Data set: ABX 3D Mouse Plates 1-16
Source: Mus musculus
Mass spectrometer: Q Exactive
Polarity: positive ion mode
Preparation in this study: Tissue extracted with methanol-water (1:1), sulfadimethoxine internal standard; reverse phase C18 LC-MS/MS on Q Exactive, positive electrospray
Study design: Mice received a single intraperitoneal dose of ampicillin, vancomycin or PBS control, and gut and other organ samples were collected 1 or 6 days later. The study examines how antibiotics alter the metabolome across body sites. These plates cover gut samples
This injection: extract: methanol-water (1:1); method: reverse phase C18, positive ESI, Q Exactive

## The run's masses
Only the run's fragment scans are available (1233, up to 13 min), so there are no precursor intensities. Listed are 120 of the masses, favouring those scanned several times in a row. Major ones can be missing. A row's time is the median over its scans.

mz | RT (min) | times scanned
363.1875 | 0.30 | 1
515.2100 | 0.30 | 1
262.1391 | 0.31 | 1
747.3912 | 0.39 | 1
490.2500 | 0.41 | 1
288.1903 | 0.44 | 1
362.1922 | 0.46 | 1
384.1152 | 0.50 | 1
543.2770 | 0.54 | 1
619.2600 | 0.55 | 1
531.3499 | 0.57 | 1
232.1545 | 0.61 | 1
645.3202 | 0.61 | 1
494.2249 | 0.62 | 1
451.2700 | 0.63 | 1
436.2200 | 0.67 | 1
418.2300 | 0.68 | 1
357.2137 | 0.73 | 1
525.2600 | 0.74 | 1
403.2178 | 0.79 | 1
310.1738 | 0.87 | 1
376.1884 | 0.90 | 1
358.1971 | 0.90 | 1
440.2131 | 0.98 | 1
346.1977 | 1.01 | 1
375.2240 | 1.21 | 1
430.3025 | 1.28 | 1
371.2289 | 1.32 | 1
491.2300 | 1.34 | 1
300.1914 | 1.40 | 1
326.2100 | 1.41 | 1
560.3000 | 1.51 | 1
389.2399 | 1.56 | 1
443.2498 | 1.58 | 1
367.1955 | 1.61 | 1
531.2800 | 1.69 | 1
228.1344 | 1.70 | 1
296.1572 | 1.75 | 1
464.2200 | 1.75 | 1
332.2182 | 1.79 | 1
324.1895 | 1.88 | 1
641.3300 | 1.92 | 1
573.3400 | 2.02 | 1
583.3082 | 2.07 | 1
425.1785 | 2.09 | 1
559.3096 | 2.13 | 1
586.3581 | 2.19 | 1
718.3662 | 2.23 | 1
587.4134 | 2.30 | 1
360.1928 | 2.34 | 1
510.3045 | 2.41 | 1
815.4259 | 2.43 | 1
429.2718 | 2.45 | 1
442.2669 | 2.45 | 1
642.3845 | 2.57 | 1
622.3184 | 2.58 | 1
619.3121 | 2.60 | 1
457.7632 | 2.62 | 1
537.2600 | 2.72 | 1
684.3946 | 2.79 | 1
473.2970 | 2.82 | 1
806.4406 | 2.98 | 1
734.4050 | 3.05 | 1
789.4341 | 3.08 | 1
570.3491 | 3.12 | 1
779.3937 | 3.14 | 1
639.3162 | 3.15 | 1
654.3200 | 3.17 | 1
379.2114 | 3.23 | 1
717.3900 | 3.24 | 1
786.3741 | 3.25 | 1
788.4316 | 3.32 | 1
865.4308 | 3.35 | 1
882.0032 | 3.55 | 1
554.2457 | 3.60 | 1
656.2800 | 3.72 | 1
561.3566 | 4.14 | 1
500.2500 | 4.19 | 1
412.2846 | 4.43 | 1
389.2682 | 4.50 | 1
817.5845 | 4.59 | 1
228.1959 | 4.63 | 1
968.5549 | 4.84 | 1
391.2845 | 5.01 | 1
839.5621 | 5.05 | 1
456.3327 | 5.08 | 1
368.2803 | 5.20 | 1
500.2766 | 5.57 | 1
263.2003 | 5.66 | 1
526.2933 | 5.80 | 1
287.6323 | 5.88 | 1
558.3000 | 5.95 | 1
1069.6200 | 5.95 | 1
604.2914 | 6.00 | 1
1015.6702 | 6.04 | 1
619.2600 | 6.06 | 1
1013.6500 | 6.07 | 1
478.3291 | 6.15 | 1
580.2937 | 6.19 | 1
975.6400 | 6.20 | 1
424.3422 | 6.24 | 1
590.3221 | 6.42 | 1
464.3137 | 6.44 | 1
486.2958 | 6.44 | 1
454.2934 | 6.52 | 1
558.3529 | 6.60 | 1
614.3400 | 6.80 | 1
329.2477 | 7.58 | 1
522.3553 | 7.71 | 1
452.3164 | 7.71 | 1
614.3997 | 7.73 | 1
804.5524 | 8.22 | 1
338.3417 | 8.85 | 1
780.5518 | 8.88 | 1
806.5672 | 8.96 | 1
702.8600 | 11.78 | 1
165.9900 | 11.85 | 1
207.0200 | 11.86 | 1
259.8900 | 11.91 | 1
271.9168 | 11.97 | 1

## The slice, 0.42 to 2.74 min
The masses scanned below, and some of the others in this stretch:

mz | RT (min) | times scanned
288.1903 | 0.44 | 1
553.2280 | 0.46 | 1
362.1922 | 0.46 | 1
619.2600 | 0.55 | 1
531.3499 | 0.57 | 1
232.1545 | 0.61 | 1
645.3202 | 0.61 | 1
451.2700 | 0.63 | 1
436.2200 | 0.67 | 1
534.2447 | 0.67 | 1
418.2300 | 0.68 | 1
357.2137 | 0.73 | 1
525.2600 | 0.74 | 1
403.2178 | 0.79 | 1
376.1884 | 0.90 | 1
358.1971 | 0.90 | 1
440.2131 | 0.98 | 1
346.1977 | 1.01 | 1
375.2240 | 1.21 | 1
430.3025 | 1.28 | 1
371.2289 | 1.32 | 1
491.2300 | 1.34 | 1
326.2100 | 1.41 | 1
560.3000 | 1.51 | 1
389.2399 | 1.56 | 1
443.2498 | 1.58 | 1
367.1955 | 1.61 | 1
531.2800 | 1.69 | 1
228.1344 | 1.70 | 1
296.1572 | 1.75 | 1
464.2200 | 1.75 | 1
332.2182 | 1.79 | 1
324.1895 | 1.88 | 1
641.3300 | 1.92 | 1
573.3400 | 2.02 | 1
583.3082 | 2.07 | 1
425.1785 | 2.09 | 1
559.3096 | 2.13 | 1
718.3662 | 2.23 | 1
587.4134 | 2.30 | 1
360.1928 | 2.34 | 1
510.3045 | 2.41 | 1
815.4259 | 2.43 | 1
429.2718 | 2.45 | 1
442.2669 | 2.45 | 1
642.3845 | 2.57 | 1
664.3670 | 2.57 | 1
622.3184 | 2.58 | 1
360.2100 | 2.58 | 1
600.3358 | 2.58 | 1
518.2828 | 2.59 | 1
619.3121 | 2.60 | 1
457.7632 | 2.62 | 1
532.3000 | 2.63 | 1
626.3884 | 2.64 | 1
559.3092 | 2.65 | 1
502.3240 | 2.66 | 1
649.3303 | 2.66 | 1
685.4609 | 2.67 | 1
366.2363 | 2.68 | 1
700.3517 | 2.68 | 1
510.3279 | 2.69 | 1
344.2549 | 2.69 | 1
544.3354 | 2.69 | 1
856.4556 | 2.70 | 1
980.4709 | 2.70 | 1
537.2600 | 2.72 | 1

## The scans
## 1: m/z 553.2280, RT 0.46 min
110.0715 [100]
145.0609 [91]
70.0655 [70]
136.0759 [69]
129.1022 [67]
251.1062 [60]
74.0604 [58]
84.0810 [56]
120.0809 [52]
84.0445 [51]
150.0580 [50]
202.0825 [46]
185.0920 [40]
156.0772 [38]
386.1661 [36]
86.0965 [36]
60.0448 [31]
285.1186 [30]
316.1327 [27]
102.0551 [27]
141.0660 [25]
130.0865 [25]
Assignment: Fragments with one fitting formula: 145.0609 C5H9N2O3+, 141.0660 C6H9N2O2+, 136.0759 C8H10NO+, 130.0865 C6H12NO2+, 120.0809 C8H10N+, 110.0715 C5H8N3+, 102.0551 C4H8NO2+, 86.0965 C5H12N+, 84.0810 C5H10N+, 84.0445 C4H6NO+, 74.0604 C3H8NO+, 70.0655 C4H8N+, 60.0448 C2H6NO+. No formula scored well. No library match.

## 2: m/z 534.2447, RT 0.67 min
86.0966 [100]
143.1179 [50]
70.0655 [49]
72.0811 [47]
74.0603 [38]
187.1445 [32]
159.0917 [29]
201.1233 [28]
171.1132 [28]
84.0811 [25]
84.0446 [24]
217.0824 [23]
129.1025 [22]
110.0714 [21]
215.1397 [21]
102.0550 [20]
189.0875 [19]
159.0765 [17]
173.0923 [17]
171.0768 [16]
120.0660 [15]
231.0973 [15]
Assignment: Fragments with one fitting formula: 173.0923 C7H13N2O3+, 171.1132 C8H15N2O2+, 171.0768 C7H11N2O3+, 159.0917 C10H11N2+, 159.0765 C6H11N2O3+, 143.1179 C7H15N2O+, 120.0660 C4H10NO3+, 110.0714 C5H8N3+, 102.0550 C4H8NO2+, 86.0966 C5H12N+, 84.0811 C5H10N+, 84.0446 C4H6NO+, 74.0603 C3H8NO+, 72.0811 C4H10N+, 70.0655 C4H8N+. Formula candidates: C26H36N3O9+, score 0.22. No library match.

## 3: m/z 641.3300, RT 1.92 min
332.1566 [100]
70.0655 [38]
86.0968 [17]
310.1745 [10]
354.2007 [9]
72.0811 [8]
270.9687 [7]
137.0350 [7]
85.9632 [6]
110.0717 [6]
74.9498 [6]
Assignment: Fragments with one fitting formula: 86.0968 C5H12N+, 72.0811 C4H10N+, 70.0655 C4H8N+. No formula scored well. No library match.

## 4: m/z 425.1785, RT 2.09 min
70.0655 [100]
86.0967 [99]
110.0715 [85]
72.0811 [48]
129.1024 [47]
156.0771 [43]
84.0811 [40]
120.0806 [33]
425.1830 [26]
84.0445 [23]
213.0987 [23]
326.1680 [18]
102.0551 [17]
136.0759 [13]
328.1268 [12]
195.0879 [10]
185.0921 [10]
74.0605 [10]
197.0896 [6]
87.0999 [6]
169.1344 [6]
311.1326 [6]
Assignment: Ion formula probably C20H26N4NaO5+. This ion alone may not settle the call.
Assigned peaks: 425.1830 C20H26N4NaO5+ (precursor) | 328.1268 C15H19N3NaO4+ (loss of C5H7NO) | 311.1326 C11H20N4NaO5+ | 213.0987 C8H13N4O3+ | 197.0896 C7H14N2NaO3+ | 195.0879 C8H11N4O2+ | 185.0921 C8H13N2O3+ | 169.1344 C9H17N2O+ | 156.0771 C6H10N3O2+ | 136.0759 C8H10NO+ | 120.0806 C8H10N+ | 110.0715 C5H8N3+ | 102.0551 C4H8NO2+ | 86.0967 C5H12N+ | 84.0811 C5H10N+ | 84.0445 C4H6NO+ | 74.0605 C3H8NO+ | 72.0811 C4H10N+ | 70.0655 C4H8N+

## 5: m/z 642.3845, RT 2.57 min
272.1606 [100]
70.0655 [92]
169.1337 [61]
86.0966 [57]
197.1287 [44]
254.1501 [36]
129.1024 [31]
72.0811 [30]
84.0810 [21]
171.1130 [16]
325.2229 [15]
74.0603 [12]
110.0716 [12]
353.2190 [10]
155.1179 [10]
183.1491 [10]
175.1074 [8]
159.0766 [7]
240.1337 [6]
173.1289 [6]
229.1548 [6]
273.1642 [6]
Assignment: Ion formula probably C29H52N7O9+. The call may need more than this one scan.
Assigned peaks: 353.2190 C17H29N4O4+ | 272.1606 C12H22N3O4+ | 254.1501 C12H20N3O3+ | 240.1337 C11H18N3O3+ | 229.1548 C11H21N2O3+ | 197.1287 C10H17N2O2+ | 183.1491 C10H19N2O+ | 175.1074 C7H15N2O3+ | 173.1289 C8H17N2O2+ | 171.1130 C8H15N2O2+ | 169.1337 C9H17N2O+ | 159.0766 C6H11N2O3+ | 155.1179 C8H15N2O+ | 110.0716 C5H8N3+ | 86.0966 C5H12N+ | 84.0810 C5H10N+ | 74.0603 C3H8NO+ | 72.0811 C4H10N+ | 70.0655 C4H8N+

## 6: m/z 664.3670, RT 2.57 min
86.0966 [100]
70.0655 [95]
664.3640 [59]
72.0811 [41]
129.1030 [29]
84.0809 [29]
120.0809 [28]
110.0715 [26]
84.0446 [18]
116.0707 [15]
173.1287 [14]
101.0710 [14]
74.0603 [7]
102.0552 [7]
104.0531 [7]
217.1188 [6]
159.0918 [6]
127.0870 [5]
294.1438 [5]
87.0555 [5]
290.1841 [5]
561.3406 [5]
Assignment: Ion C31H50N7O9+, likely [M+H]+ of C31H49N7O9; structure open. This scan alone may not settle the call.
Assigned peaks: 664.3640 C31H50N7O9+ (precursor) | 561.3406 C28H45N6O6+ | 217.1188 C9H17N2O4+ | 173.1287 C8H17N2O2+ | 159.0918 C10H11N2+ | 127.0870 C6H11N2O+ | 120.0809 C8H10N+ | 116.0707 C5H10NO2+ | 110.0715 C5H8N3+ | 102.0552 C4H8NO2+ | 101.0710 C4H9N2O+ | 87.0555 C3H7N2O+ | 86.0966 C5H12N+ | 84.0809 C5H10N+ | 84.0446 C4H6NO+ | 74.0603 C3H8NO+ | 72.0811 C4H10N+ | 70.0655 C4H8N+

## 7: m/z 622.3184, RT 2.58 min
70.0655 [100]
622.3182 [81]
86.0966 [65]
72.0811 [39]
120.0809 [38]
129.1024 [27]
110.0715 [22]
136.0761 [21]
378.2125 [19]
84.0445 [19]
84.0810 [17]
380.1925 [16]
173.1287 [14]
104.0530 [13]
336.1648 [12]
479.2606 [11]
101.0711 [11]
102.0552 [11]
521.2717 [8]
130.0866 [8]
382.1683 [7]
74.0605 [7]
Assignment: Ion formula probably C26H45N7NaO9+. This ion alone may not settle the call.
Assigned peaks: 622.3182 C26H45N7NaO9+ (precursor) | 382.1683 C11H24N7O8+ | 173.1287 C8H17N2O2+ | 136.0761 C8H10NO+ | 130.0866 C6H12NO2+ | 120.0809 C8H10N+ | 110.0715 C5H8N3+ | 102.0552 C4H8NO2+ | 101.0711 C4H9N2O+ | 86.0966 C5H12N+ | 84.0810 C5H10N+ | 84.0445 C4H6NO+ | 74.0605 C3H8NO+ | 72.0811 C4H10N+ | 70.0655 C4H8N+

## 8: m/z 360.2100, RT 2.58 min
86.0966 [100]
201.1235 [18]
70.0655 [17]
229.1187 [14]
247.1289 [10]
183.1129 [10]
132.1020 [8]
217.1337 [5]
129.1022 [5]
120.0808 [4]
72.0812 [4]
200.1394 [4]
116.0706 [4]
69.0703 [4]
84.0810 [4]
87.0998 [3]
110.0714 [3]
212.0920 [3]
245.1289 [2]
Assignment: Fragments with one fitting formula: 132.1020 C6H14NO2+, 86.0966 C5H12N+, 70.0655 C4H8N+. No formula scored well. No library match.

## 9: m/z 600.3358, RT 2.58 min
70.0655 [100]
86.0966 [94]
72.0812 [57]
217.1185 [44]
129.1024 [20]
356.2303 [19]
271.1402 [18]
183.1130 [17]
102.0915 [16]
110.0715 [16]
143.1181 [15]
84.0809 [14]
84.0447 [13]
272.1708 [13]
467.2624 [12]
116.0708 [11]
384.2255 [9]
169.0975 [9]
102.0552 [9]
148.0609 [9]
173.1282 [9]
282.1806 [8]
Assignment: Fragments with one fitting formula: 169.0975 C8H13N2O2+, 143.1181 C7H15N2O+, 116.0708 C5H10NO2+, 110.0715 C5H8N3+, 102.0915 C5H12NO+, 102.0552 C4H8NO2+, 86.0966 C5H12N+, 84.0809 C5H10N+, 84.0447 C4H6NO+, 72.0812 C4H10N+, 70.0655 C4H8N+. No formula scored well. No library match.

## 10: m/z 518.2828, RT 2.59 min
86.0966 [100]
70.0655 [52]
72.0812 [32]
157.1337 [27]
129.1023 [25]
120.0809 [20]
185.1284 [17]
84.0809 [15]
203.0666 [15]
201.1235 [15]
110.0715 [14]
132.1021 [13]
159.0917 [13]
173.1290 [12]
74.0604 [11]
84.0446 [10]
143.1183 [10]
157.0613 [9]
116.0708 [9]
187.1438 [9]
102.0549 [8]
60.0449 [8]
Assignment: Ion C22H40N5O9+, likely [M+H]+ of C22H39N5O9; structure open. This scan alone may not settle the call.
Assigned peaks: 203.0666 C7H11N2O5+ | 201.1235 C9H17N2O3+ | 187.1438 C9H19N2O2+ | 185.1284 C9H17N2O2+ | 173.1290 C8H17N2O2+ | 159.0917 C10H11N2+ | 157.1337 C8H17N2O+ | 157.0613 C6H9N2O3+ | 143.1183 C7H15N2O+ | 132.1021 C6H14NO2+ | 120.0809 C8H10N+ | 116.0708 C5H10NO2+ | 110.0715 C5H8N3+ | 102.0549 C4H8NO2+ | 86.0966 C5H12N+ | 84.0809 C5H10N+ | 84.0446 C4H6NO+ | 74.0604 C3H8NO+ | 72.0812 C4H10N+ | 70.0655 C4H8N+ | 60.0449 C2H6NO+

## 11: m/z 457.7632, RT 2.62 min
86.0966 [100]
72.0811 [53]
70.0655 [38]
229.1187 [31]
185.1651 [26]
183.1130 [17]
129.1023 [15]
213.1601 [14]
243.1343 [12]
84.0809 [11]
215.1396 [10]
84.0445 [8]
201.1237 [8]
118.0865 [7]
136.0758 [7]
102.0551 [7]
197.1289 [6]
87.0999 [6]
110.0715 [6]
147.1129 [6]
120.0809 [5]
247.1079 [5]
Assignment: Fragments with one fitting formula: 147.1129 C6H15N2O2+, 136.0758 C8H10NO+, 120.0809 C8H10N+, 118.0865 C5H12NO2+, 110.0715 C5H8N3+, 102.0551 C4H8NO2+, 86.0966 C5H12N+, 84.0809 C5H10N+, 84.0445 C4H6NO+, 72.0811 C4H10N+, 70.0655 C4H8N+. No formula scored well. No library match.

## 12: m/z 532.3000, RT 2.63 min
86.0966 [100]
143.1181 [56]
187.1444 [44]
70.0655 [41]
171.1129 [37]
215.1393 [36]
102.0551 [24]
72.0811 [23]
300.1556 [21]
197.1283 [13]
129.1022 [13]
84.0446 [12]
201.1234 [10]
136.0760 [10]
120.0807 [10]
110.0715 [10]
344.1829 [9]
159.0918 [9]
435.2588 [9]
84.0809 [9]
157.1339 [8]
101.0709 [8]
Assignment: Ion formula probably C23H42N5O9+.
Assigned peaks: 344.1829 C15H26N3O6+ | 300.1556 C13H22N3O5+ | 215.1393 C10H19N2O3+ | 201.1234 C9H17N2O3+ | 197.1283 C10H17N2O2+ | 187.1444 C9H19N2O2+ | 171.1129 C8H15N2O2+ | 159.0918 C10H11N2+ | 157.1339 C8H17N2O+ | 143.1181 C7H15N2O+ | 136.0760 C8H10NO+ | 120.0807 C8H10N+ | 110.0715 C5H8N3+ | 102.0551 C4H8NO2+ | 101.0709 C4H9N2O+ | 86.0966 C5H12N+ | 84.0809 C5H10N+ | 84.0446 C4H6NO+ | 72.0811 C4H10N+ | 70.0655 C4H8N+

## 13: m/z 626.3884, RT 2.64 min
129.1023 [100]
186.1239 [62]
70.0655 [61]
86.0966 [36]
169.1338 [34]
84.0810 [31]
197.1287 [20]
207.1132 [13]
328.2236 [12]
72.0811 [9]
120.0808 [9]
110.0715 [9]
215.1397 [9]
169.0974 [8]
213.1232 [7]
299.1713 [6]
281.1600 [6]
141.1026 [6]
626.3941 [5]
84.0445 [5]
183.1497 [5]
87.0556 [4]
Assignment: Ion formula probably C29H52N7O8+.
Assigned peaks: 626.3941 C29H52N7O8+ (precursor) | 215.1397 C10H19N2O3+ | 213.1232 C10H17N2O3+ | 207.1132 C11H15N2O2+ | 197.1287 C10H17N2O2+ | 186.1239 C8H16N3O2+ | 183.1497 C10H19N2O+ | 169.1338 C9H17N2O+ | 169.0974 C8H13N2O2+ | 141.1026 C7H13N2O+ | 120.0808 C8H10N+ | 110.0715 C5H8N3+ | 87.0556 C3H7N2O+ | 86.0966 C5H12N+ | 84.0810 C5H10N+ | 84.0445 C4H6NO+ | 72.0811 C4H10N+ | 70.0655 C4H8N+

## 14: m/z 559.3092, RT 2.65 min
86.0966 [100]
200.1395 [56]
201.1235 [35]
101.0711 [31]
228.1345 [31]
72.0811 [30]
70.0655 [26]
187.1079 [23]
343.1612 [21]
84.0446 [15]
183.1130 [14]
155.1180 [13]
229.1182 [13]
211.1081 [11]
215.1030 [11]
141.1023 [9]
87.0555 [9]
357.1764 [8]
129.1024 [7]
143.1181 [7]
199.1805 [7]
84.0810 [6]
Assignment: Ion C24H43N6O9+, likely [M+H]+ of C24H42N6O9; structure open. This scan alone may not settle the call.
Assigned peaks: 357.1764 C15H25N4O6+ | 343.1612 C14H23N4O6+ | 229.1182 C10H17N2O4+ | 228.1345 C10H18N3O3+ | 215.1030 C9H15N2O4+ | 211.1081 C10H15N2O3+ | 201.1235 C9H17N2O3+ | 200.1395 C9H18N3O2+ | 199.1805 C11H23N2O+ | 187.1079 C8H15N2O3+ | 183.1130 C9H15N2O2+ | 155.1180 C8H15N2O+ | 143.1181 C7H15N2O+ | 141.1023 C7H13N2O+ | 101.0711 C4H9N2O+ | 87.0555 C3H7N2O+ | 86.0966 C5H12N+ | 84.0810 C5H10N+ | 84.0446 C4H6NO+ | 72.0811 C4H10N+ | 70.0655 C4H8N+

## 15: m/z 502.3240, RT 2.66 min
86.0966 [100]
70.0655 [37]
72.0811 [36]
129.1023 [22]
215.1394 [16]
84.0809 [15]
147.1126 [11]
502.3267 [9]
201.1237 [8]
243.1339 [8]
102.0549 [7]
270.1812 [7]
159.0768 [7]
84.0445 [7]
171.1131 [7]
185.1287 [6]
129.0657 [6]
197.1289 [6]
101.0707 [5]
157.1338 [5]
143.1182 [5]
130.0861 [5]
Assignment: Ion formula probably C23H44N5O7+.
Assigned peaks: 502.3267 C23H44N5O7+ (precursor) | 270.1812 C13H24N3O3+ | 243.1339 C11H19N2O4+ | 215.1394 C10H19N2O3+ | 201.1237 C9H17N2O3+ | 197.1289 C10H17N2O2+ | 185.1287 C9H17N2O2+ | 171.1131 C8H15N2O2+ | 159.0768 C6H11N2O3+ | 157.1338 C8H17N2O+ | 147.1126 C6H15N2O2+ | 143.1182 C7H15N2O+ | 130.0861 C6H12NO2+ | 129.0657 C5H9N2O2+ | 102.0549 C4H8NO2+ | 101.0707 C4H9N2O+ | 86.0966 C5H12N+ | 84.0809 C5H10N+ | 84.0445 C4H6NO+ | 72.0811 C4H10N+ | 70.0655 C4H8N+

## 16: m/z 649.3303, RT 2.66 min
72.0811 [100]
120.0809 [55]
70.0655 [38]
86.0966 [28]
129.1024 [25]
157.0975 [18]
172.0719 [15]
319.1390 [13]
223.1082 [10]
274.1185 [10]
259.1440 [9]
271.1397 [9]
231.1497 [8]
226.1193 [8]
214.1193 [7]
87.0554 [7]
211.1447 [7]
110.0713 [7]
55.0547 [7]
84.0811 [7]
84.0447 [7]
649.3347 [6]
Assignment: Ion C29H45N8O9+, likely [M+H]+ of C29H44N8O9; structure open.
Assigned peaks: 649.3347 C29H45N8O9+ (precursor) | 274.1185 C14H16N3O3+ | 259.1440 C15H19N2O2+ | 231.1497 C14H19N2O+ | 226.1193 C10H16N3O3+ | 223.1082 C11H15N2O3+ | 214.1193 C9H16N3O3+ | 211.1447 C11H19N2O2+ | 172.0719 C6H10N3O3+ | 157.0975 C7H13N2O2+ | 120.0809 C8H10N+ | 110.0713 C5H8N3+ | 87.0554 C3H7N2O+ | 86.0966 C5H12N+ | 84.0811 C5H10N+ | 84.0447 C4H6NO+ | 72.0811 C4H10N+ | 70.0655 C4H8N+ | 55.0547 C4H7+

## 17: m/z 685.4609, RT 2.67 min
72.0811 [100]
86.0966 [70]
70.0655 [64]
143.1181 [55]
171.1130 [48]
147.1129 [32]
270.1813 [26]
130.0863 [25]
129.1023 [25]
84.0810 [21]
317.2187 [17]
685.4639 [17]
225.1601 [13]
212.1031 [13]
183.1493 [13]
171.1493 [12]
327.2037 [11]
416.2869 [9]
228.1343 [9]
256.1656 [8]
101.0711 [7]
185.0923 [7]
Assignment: Ion C32H61N8O8+, likely [M+H]+ of C32H60N8O8; structure open.
Assigned peaks: 685.4639 C32H61N8O8+ (precursor) | 416.2869 C19H38N5O5+ | 270.1813 C13H24N3O3+ | 256.1656 C12H22N3O3+ | 228.1343 C10H18N3O3+ | 225.1601 C12H21N2O2+ | 212.1031 C9H14N3O3+ | 185.0923 C8H13N2O3+ | 183.1493 C10H19N2O+ | 171.1493 C9H19N2O+ | 171.1130 C8H15N2O2+ | 147.1129 C6H15N2O2+ | 143.1181 C7H15N2O+ | 130.0863 C6H12NO2+ | 101.0711 C4H9N2O+ | 86.0966 C5H12N+ | 84.0810 C5H10N+ | 72.0811 C4H10N+ | 70.0655 C4H8N+

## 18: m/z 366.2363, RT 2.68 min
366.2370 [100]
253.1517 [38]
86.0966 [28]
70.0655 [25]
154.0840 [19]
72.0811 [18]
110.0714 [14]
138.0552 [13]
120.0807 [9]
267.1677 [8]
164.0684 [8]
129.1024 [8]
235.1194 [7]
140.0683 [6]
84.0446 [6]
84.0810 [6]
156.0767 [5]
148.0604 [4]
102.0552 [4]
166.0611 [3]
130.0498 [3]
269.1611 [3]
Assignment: Ion C17H33N3NaO4+, likely [M+Na]+ of C17H33N3O4; structure open.
Assigned peaks: 366.2370 C17H33N3NaO4+ (precursor) | 267.1677 C12H24N2NaO3+ (loss of C5H9NO) | 253.1517 C11H22N2NaO3+ | 166.0611 C7H8N3O2+ | 164.0684 C7H11NNaO2+ | 156.0767 C6H10N3O2+ | 154.0840 C6H13NNaO2+ | 148.0604 C5H10NO4+ | 140.0683 C5H11NNaO2+ | 138.0552 C7H8NO2+ | 130.0498 C5H8NO3+ | 120.0807 C8H10N+ | 110.0714 C5H8N3+ | 102.0552 C4H8NO2+ | 86.0966 C5H12N+ | 84.0810 C5H10N+ | 84.0446 C4H6NO+ | 72.0811 C4H10N+ | 70.0655 C4H8N+

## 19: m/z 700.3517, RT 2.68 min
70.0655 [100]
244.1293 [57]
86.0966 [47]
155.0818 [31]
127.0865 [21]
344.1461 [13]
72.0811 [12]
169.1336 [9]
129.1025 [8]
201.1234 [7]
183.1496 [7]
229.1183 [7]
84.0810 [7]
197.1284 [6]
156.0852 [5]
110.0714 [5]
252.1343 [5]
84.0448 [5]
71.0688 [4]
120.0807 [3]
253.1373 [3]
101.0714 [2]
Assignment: Ion formula probably C30H50N7O12+.
Assigned peaks: 252.1343 C12H18N3O3+ | 244.1293 C10H18N3O4+ | 229.1183 C10H17N2O4+ | 201.1234 C9H17N2O3+ | 197.1284 C10H17N2O2+ | 183.1496 C10H19N2O+ | 169.1336 C9H17N2O+ | 155.0818 C7H11N2O2+ | 127.0865 C6H11N2O+ | 110.0714 C5H8N3+ | 86.0966 C5H12N+ | 84.0810 C5H10N+ | 84.0448 C4H6NO+ | 72.0811 C4H10N+ | 70.0655 C4H8N+

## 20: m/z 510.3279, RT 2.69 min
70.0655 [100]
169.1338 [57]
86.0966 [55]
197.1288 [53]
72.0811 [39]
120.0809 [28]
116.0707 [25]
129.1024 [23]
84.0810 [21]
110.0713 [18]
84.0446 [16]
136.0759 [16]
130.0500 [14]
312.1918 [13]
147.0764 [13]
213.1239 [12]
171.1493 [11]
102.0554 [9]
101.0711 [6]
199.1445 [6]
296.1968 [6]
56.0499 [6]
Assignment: Ion C25H44N5O6+, likely [M+H]+ of C25H43N5O6; structure open. This ion alone may not settle the call.
Assigned peaks: 312.1918 C15H26N3O4+ | 296.1968 C15H26N3O3+ | 213.1239 C10H17N2O3+ | 199.1445 C10H19N2O2+ | 197.1288 C10H17N2O2+ | 171.1493 C9H19N2O+ | 169.1338 C9H17N2O+ | 147.0764 C5H11N2O3+ | 136.0759 C8H10NO+ | 130.0500 C5H8NO3+ | 120.0809 C8H10N+ | 116.0707 C5H10NO2+ | 110.0713 C5H8N3+ | 102.0554 C4H8NO2+ | 101.0711 C4H9N2O+ | 86.0966 C5H12N+ | 84.0810 C5H10N+ | 84.0446 C4H6NO+ | 72.0811 C4H10N+ | 70.0655 C4H8N+ | 56.0499 C3H6N+

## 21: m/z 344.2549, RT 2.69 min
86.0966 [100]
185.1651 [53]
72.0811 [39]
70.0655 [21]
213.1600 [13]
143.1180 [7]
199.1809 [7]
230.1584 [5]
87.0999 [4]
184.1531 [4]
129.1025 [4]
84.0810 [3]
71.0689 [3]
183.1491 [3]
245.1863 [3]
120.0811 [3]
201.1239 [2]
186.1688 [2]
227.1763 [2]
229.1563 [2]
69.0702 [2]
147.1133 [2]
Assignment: Comes out with scan 18, and the two masses fit one molecule, C17H33N3O4, as [M+Na]+ there and [M+H]+ here. That would make the ion C17H34N3O4+.
Candidates for C17H33N3O4 [M+H]+, with the chance of each: Val-Ile-Ile, CCC(C)C(NC(=O)C(NC(=O)C(N)C(C)C)C(C)CC)C(=O)O, p=0.06 | Val-Ile-Leu, CCC(C)C(NC(=O)C(N)C(C)C)C(=O)NC(CC(C)C)C(=O)O, p=0.04 | Val-Leu-Ile, CCC(C)C(NC(=O)C(CC(C)C)NC(=O)C(N)C(C)C)C(=O)O, p=0.03 | not listed, p=0.87
Assigned peaks: 213.1600 C11H21N2O2+ | 199.1809 C11H23N2O+ | 185.1651 C10H21N2O+ | 143.1180 C7H15N2O+ | 86.0966 C5H12N+ | 72.0811 C4H10N+ | 70.0655 C4H8N+

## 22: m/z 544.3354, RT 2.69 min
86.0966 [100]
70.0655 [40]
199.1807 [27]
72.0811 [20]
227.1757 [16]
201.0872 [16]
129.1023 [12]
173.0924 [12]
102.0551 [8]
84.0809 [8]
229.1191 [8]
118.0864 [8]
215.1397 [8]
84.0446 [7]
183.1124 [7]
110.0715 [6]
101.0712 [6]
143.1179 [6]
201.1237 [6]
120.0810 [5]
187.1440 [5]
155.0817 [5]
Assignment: Ion C25H46N5O8+, likely [M+H]+ of C25H45N5O8; structure open.
Assigned peaks: 229.1191 C10H17N2O4+ | 227.1757 C12H23N2O2+ | 215.1397 C10H19N2O3+ | 201.1237 C9H17N2O3+ | 201.0872 C8H13N2O4+ | 199.1807 C11H23N2O+ | 187.1440 C9H19N2O2+ | 183.1124 C9H15N2O2+ | 173.0924 C7H13N2O3+ | 155.0817 C7H11N2O2+ | 143.1179 C7H15N2O+ | 120.0810 C8H10N+ | 118.0864 C5H12NO2+ | 110.0715 C5H8N3+ | 102.0551 C4H8NO2+ | 101.0712 C4H9N2O+ | 86.0966 C5H12N+ | 84.0809 C5H10N+ | 84.0446 C4H6NO+ | 72.0811 C4H10N+ | 70.0655 C4H8N+

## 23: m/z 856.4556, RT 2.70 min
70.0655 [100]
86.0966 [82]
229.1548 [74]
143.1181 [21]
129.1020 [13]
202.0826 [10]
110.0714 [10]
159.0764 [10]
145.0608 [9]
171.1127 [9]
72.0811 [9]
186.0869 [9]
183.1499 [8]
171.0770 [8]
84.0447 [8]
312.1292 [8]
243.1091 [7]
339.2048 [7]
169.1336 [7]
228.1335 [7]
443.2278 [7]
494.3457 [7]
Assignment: Ion C36H62N11O13+, likely [M+H]+ of C36H61N11O13; structure open. This scan alone may not settle the call.
Assigned peaks: 339.2048 C17H23N8+ | 243.1091 C9H15N4O4+ | 229.1548 C11H21N2O3+ | 202.0826 C7H12N3O4+ | 186.0869 C7H12N3O3+ | 183.1499 C10H19N2O+ | 171.1127 C8H15N2O2+ | 171.0770 C7H11N2O3+ | 169.1336 C9H17N2O+ | 159.0764 C6H11N2O3+ | 145.0608 C5H9N2O3+ | 143.1181 C7H15N2O+ | 110.0714 C5H8N3+ | 86.0966 C5H12N+ | 84.0447 C4H6NO+ | 72.0811 C4H10N+ | 70.0655 C4H8N+

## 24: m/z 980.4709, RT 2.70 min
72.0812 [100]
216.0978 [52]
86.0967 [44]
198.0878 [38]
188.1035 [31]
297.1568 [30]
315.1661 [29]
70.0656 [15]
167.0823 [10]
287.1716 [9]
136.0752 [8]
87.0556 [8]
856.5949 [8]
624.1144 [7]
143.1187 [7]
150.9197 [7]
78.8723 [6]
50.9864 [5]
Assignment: Fragments with one fitting formula: 143.1187 C7H15N2O+, 87.0556 C3H7N2O+, 86.0967 C5H12N+, 72.0812 C4H10N+, 70.0656 C4H8N+. No formula scored well. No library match.

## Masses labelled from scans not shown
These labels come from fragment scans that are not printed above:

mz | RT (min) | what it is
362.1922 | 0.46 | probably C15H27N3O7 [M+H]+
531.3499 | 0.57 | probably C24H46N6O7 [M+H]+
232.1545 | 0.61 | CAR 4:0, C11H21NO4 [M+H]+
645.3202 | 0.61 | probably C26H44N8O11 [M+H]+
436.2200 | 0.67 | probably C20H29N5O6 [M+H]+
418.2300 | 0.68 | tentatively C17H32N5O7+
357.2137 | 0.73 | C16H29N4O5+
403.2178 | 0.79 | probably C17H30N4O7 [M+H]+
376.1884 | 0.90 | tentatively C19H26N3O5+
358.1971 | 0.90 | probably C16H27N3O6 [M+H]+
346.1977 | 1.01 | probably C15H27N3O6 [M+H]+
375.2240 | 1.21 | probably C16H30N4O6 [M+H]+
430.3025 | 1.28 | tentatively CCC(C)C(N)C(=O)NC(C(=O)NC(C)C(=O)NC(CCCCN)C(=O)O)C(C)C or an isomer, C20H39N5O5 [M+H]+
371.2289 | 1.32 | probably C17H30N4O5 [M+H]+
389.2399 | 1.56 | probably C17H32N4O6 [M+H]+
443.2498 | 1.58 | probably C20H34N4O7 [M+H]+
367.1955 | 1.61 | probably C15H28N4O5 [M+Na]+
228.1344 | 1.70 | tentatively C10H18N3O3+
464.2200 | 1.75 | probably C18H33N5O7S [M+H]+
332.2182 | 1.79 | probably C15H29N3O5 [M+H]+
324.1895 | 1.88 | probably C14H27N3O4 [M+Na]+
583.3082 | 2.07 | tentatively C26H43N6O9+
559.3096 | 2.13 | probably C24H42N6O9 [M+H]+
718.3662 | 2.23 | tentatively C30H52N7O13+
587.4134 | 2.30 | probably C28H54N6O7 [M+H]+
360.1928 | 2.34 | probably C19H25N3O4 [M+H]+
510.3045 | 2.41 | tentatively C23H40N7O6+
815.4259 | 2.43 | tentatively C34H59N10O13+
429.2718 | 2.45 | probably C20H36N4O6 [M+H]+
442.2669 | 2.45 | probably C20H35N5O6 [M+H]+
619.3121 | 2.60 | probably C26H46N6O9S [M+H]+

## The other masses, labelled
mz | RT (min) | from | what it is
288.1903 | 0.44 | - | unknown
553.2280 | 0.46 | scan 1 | unknown
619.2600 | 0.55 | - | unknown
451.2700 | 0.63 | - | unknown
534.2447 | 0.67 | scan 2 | unknown
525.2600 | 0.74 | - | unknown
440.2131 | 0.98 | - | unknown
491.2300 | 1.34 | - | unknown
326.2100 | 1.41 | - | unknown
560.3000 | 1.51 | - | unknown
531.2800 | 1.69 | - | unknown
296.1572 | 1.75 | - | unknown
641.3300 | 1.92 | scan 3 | unknown
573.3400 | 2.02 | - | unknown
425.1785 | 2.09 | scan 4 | tentatively C20H26N4NaO5+
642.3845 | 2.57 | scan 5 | tentatively C29H52N7O9+
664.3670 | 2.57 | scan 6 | probably C31H49N7O9 [M+H]+
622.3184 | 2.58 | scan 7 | tentatively C26H45N7NaO9+
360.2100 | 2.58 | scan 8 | unknown
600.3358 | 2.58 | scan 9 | unknown
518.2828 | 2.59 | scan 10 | probably C22H39N5O9 [M+H]+
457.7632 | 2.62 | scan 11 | unknown
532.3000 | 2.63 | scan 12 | tentatively C23H42N5O9+
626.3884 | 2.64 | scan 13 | tentatively C29H52N7O8+
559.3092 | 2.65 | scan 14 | probably C24H42N6O9 [M+H]+
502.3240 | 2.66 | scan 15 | tentatively C23H44N5O7+
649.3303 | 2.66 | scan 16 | probably C29H44N8O9 [M+H]+
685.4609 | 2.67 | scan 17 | probably C32H60N8O8 [M+H]+
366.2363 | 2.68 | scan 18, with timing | probably [M+Na]+ of the molecule that gives 344.2549 (C17H33N3O4)
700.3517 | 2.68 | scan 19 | tentatively C30H50N7O12+
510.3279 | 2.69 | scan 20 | probably C25H43N5O6 [M+H]+
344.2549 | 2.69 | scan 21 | probably C17H33N3O4 [M+H]+
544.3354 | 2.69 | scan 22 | probably C25H45N5O8 [M+H]+
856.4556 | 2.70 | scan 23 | probably C36H61N11O13 [M+H]+
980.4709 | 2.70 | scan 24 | unknown
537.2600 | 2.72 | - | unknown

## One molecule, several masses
- At 2.69 min, 2 masses probably come from one molecule, C17H33N3O4: 344.2549 [M+H]+ and 366.2363 [M+Na]+.